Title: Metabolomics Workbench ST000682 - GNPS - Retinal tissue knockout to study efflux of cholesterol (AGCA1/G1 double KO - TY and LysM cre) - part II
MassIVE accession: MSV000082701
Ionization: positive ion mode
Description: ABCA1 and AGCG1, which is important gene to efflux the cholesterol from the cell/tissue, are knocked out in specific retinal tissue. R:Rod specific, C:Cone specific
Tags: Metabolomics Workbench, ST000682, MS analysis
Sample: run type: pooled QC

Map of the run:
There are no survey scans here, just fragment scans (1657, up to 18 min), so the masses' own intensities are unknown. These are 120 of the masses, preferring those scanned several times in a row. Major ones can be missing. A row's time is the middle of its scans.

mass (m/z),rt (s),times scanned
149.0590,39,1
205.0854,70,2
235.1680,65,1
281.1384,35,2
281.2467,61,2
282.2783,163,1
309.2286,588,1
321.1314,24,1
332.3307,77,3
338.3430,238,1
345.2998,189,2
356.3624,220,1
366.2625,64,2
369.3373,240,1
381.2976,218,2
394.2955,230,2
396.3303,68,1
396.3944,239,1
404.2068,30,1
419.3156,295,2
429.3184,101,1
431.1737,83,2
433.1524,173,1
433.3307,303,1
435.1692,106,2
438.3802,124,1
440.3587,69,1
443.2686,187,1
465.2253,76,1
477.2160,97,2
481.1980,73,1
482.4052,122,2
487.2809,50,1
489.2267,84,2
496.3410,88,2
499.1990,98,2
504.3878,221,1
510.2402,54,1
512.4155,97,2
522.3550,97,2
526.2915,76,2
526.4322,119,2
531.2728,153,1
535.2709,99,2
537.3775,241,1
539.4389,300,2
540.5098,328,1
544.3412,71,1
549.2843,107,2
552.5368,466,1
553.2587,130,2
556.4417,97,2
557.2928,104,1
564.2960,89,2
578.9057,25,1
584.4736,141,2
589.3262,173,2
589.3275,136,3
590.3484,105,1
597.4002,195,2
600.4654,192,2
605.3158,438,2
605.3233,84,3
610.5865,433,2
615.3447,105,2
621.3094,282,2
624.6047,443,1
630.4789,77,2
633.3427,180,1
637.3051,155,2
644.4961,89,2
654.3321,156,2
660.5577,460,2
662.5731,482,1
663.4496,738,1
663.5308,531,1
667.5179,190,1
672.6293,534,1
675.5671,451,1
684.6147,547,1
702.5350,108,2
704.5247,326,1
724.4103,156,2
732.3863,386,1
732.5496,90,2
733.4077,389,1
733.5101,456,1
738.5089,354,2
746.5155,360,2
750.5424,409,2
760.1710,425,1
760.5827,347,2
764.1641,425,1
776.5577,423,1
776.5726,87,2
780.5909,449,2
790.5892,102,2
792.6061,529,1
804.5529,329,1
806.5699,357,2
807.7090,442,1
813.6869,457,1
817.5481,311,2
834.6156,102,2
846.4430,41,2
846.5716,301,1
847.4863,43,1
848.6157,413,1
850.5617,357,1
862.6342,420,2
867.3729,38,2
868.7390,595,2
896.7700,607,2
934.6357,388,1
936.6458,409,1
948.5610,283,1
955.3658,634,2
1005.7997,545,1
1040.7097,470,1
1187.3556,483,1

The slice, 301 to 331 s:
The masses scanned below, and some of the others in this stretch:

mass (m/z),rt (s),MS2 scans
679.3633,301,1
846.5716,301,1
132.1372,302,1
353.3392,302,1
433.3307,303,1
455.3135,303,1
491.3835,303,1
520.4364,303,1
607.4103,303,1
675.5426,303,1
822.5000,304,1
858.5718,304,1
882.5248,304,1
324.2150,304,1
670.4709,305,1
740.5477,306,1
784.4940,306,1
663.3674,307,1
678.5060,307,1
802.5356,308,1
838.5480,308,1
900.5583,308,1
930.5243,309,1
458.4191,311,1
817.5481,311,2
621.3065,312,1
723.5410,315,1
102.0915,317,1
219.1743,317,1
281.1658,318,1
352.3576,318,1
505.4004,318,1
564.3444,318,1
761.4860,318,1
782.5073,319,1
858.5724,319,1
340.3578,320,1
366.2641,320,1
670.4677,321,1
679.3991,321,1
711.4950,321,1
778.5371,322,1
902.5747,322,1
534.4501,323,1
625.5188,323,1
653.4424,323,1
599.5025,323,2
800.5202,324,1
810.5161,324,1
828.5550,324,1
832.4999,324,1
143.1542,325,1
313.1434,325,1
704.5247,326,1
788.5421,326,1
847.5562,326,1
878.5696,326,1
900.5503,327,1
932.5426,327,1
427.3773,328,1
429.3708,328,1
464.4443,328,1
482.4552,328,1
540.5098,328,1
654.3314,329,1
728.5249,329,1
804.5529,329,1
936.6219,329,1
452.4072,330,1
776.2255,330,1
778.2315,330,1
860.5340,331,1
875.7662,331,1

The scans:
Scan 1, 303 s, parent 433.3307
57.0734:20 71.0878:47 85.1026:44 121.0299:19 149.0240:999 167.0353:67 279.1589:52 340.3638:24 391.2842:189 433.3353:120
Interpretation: The ion is C27H45O4+.

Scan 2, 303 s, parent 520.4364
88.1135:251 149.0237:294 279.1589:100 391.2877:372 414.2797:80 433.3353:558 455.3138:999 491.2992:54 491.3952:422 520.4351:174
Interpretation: Tentative composition C32H58NO4+. This scan alone may not settle the call.

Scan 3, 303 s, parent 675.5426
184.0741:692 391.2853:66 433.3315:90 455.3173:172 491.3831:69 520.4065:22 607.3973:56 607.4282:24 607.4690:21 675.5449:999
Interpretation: Level 3: SM 32:1;O2 | C37H75N2O6P | [M+H]+.

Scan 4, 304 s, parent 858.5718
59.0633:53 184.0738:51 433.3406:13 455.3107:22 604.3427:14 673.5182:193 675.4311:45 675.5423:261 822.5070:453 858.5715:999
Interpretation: Tentative composition C50H76N5O7+. This ion alone may not settle the call.

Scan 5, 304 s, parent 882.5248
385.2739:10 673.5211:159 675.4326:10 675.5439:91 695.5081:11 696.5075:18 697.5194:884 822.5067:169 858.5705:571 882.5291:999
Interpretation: Lipid: PS 44:11 (C50H76NO10P, [M+H]+). Sum composition; the individual chains are not resolved.

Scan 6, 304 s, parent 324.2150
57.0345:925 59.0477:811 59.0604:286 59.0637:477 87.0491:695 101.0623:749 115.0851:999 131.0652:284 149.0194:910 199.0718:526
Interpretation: Low-mass fragments fit 59.0604 C2H7N2+, 57.0345 C3H5O+. No confident formula. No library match.

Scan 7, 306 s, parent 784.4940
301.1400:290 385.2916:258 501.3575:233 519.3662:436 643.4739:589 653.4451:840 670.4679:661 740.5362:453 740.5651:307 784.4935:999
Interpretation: Level 4: C45H71NO8P+.

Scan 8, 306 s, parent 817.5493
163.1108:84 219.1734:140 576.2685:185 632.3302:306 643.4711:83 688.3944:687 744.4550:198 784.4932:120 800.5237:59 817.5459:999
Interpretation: Tentative composition C48H73N4O7+. This scan alone may not settle the call.

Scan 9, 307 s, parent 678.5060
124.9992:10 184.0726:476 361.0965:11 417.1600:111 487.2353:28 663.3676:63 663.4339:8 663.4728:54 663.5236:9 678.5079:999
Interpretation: phosphatidylcholine; PC 28:0; C36H72NO8P; [M+H]+.

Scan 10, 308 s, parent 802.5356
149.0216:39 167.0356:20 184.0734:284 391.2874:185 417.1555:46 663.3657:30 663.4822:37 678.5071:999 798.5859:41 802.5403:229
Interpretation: Tentative composition C46H77NO8P+.

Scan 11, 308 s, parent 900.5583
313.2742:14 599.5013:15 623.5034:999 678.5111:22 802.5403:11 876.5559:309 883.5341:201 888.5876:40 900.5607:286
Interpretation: Precursor loses NH3 to 883.5341. Tentative composition C47H83NO13P+.

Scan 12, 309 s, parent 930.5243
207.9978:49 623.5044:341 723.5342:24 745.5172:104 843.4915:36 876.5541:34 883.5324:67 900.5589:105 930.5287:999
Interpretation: Likely the lipid PS 46:12 (C52H78NO10P, [M+Na]+). This ion alone may not settle the call.

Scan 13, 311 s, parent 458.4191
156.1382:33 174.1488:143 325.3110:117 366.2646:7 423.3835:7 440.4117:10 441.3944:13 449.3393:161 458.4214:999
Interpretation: C27H56NO4+; most likely C27H55NO4 as [M+H]+. No structure assigned.

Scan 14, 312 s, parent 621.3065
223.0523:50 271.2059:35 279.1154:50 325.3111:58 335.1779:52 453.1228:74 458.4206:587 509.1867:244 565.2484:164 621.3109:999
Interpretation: Tentative composition C33H51O7P2+.

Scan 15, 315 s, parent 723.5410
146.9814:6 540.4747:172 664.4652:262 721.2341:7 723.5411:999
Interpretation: Precursor loses C3H9N to 664.4652. Tentatively the lipid SM 34:2;O2 (C39H77N2O6P, [M+Na]+).

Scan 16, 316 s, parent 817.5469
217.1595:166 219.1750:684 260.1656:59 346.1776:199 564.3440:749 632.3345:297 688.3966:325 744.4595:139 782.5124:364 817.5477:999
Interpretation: Precursor loses H2O + NH3 to 782.5124. C48H73N4O7+; most likely C48H69N3O7 as [M+NH4]+. No structure assigned.
Possible structures for C48H69N3O7 [M+NH4]+ (probability):
- CC(C)(C)c1cc(Cn2c(=O)n(Cc3cc(C(C)(C)C)c(O)c(C(C)(C)C)c3)c(=O)n(C(O)c3cc(C(C)(C)C)c(O)c(C(C)(C)C)c3)c2=O)cc(C(C)(C)C)c1O (in silico) (0.12)
- CC(C)(C)c1cc(Cn2c(=O)n(Cc3cc(C(C)(C)C)c(O)c(C(C)(C)C)c3)c(=O)n(Cc3cc(C(C)(C)C)c(O)c(C(C)(C)CO)c3)c2=O)cc(C(C)(C)C)c1O (in silico) (0.04)
- something else (0.84)

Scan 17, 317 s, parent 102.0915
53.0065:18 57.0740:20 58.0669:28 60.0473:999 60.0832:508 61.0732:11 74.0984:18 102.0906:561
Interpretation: Tentative composition C5H12NO+.

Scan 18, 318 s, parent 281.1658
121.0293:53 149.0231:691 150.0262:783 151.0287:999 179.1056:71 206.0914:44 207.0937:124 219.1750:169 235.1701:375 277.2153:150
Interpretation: The ion is C16H23O4+. The selected precursor is its M+2 isotope peak.

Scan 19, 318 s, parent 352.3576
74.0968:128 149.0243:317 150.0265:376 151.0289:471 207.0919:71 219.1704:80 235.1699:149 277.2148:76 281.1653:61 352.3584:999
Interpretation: Tentative composition C23H46NO+. This scan alone may not settle the call. Some main peaks are unassigned, so the spectrum may be mixed.

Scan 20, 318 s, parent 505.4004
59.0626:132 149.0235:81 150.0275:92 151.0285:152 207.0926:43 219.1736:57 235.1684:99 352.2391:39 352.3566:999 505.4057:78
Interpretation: Tentative composition C30H53N2O4+. This ion alone may not settle the call.

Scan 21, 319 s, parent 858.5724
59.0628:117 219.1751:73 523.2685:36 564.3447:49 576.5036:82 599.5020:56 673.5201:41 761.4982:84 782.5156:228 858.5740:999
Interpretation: Tentative composition C50H76N5O7+. This ion alone may not settle the call.

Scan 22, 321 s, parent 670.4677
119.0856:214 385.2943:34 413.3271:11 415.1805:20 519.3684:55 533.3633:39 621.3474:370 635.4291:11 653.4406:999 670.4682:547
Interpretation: Precursor loses NH3 to 653.4406. C40H64NO7+; most likely C40H60O7 as [M+NH4]+. No structure assigned. This scan alone may not settle the call.

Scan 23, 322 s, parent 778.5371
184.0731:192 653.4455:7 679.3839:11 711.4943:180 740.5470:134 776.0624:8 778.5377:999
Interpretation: Lipid: PC 36:6 (C44H76NO8P, [M+H]+).

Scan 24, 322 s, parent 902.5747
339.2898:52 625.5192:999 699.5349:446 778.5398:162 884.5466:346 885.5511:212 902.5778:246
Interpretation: PI 38:5, C47H81O13P, [M+NH4]+; phosphatidylinositol by its class-specific fragments.

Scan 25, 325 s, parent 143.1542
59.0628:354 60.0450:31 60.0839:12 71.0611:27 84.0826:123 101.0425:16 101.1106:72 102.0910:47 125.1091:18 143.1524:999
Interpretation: Low-mass fragments fit 71.0611 C3H7N2+. No confident formula. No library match.

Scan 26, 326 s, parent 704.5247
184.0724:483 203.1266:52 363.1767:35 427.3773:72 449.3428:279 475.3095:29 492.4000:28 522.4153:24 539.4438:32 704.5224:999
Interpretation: [M+H]+ of PC 30:1, C38H74NO8P (rule-based lipid annotation).

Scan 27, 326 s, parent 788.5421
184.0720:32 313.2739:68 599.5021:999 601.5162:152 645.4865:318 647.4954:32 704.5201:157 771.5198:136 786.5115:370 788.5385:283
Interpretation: Level 3: PG 36:4 | C42H75O10P | [M+NH4]+.

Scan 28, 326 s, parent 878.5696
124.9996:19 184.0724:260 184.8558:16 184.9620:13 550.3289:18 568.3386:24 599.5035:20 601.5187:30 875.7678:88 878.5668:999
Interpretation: phosphatidylcholine; PC 44:12; C52H80NO8P; [M+H]+.

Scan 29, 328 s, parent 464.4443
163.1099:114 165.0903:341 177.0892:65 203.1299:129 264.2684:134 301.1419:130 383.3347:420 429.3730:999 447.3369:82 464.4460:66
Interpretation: Tentative composition C30H58NO2+. Possibly formed in the source. Some main peaks are unassigned, so the spectrum may be mixed.

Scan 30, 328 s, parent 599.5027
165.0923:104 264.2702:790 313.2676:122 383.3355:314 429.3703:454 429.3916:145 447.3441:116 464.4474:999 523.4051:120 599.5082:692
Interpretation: Low-mass fragments fit 165.0923 C10H13O2+. No confident formula. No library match.

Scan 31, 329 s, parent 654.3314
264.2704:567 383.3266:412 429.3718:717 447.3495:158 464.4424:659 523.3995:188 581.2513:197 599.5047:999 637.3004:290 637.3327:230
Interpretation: Tentative composition C33H54NO8P2+. This spectrum alone may not be enough to confirm it.

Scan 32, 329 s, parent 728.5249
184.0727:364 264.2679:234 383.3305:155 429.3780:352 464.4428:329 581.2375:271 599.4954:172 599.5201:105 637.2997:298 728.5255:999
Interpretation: Fragments are those of a phosphatidylcholine. Mass fits PC 32:3, C40H74NO8P, as [M+H]+.

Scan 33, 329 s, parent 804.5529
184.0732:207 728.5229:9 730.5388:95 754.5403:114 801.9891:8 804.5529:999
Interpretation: Level 3: PC 38:7 | C46H78NO8P | [M+H]+. Only the total of carbons and double bonds is known.

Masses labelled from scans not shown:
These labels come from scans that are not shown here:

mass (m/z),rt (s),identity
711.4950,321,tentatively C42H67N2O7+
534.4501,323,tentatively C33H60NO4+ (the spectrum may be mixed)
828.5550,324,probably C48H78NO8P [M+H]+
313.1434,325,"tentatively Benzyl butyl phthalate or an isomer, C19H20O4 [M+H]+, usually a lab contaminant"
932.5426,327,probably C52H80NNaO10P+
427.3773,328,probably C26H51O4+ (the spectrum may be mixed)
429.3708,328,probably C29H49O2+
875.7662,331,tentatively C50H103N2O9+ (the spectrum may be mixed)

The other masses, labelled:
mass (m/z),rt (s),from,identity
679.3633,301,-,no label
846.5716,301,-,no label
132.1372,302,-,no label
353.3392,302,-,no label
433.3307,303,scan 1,C27H45O4+
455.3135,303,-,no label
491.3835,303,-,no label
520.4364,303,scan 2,tentatively C32H58NO4+
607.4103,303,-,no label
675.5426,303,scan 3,"SM 32:1;O2, C37H75N2O6P [M+H]+"
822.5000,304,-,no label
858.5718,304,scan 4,tentatively C50H76N5O7+
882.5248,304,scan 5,"PS 44:11, C50H76NO10P [M+H]+"
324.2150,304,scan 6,no label
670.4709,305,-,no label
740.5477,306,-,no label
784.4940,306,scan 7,C45H71NO8P+
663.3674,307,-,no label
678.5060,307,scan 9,"PC 28:0, C36H72NO8P [M+H]+"
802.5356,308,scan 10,tentatively C46H77NO8P+
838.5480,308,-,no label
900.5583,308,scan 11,tentatively C47H83NO13P+
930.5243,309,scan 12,"likely PS 46:12, C52H78NO10P [M+Na]+"
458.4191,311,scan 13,probably C27H55NO4 [M+H]+
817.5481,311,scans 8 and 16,probably C48H69N3O7 [M+NH4]+
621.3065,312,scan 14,tentatively C33H51O7P2+
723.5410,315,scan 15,"tentatively SM 34:2;O2, C39H77N2O6P [M+Na]+"
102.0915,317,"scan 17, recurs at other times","tentatively C5H12NO+ (perhaps background, or a peak's tail)"
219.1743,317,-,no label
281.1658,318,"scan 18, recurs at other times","perhaps an isotope peak of C16H23O4+ (perhaps background, or a peak's tail)"
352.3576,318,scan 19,tentatively C23H46NO+ (the spectrum may be mixed)
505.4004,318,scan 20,tentatively C30H53N2O4+
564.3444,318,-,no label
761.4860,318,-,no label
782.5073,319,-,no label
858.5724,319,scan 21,tentatively C50H76N5O7+
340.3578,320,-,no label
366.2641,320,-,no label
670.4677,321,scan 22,probably C40H60O7 [M+NH4]+
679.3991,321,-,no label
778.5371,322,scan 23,"PC 36:6, C44H76NO8P [M+H]+"
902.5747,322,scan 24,"PI 38:5, C47H81O13P [M+NH4]+"
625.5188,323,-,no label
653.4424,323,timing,probably [M+H]+ of the molecule that gives 670.4677 (C40H60O7)
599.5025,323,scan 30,no label
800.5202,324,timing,probably [M+Na]+ of the molecule that gives 778.5371 (PC 36:6)
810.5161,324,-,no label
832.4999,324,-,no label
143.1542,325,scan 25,no label
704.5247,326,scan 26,"PC 30:1, C38H74NO8P [M+H]+"
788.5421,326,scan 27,"PG 36:4 or its isomer BMP, C42H75O10P [M+NH4]+"
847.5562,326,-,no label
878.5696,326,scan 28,"PC 44:12, C52H80NO8P [M+H]+"
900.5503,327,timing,probably [M+Na]+ of the molecule that gives 878.5696 (PC 44:12)
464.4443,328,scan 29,tentatively C30H58NO2+ (the spectrum may be mixed)
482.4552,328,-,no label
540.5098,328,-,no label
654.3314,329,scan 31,tentatively C33H54NO8P2+
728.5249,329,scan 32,"PC 32:3, C40H74NO8P [M+H]+"
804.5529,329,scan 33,"PC 38:7, C46H78NO8P [M+H]+"
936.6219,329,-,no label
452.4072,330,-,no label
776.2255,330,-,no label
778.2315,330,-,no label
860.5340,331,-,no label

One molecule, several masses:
- At 321 s, 2 masses probably come from one molecule, C40H60O7: 670.4677 [M+NH4]+ and 653.4424 [M+H]+.
- At 322 s, 2 masses probably come from one molecule, PC 36:6 (C44H76NO8P): 778.5371 [M+H]+ and 800.5202 [M+Na]+.
- At 326 s, 2 masses probably come from one molecule, PC 44:12 (C52H80NO8P): 878.5696 [M+H]+ and 900.5503 [M+Na]+.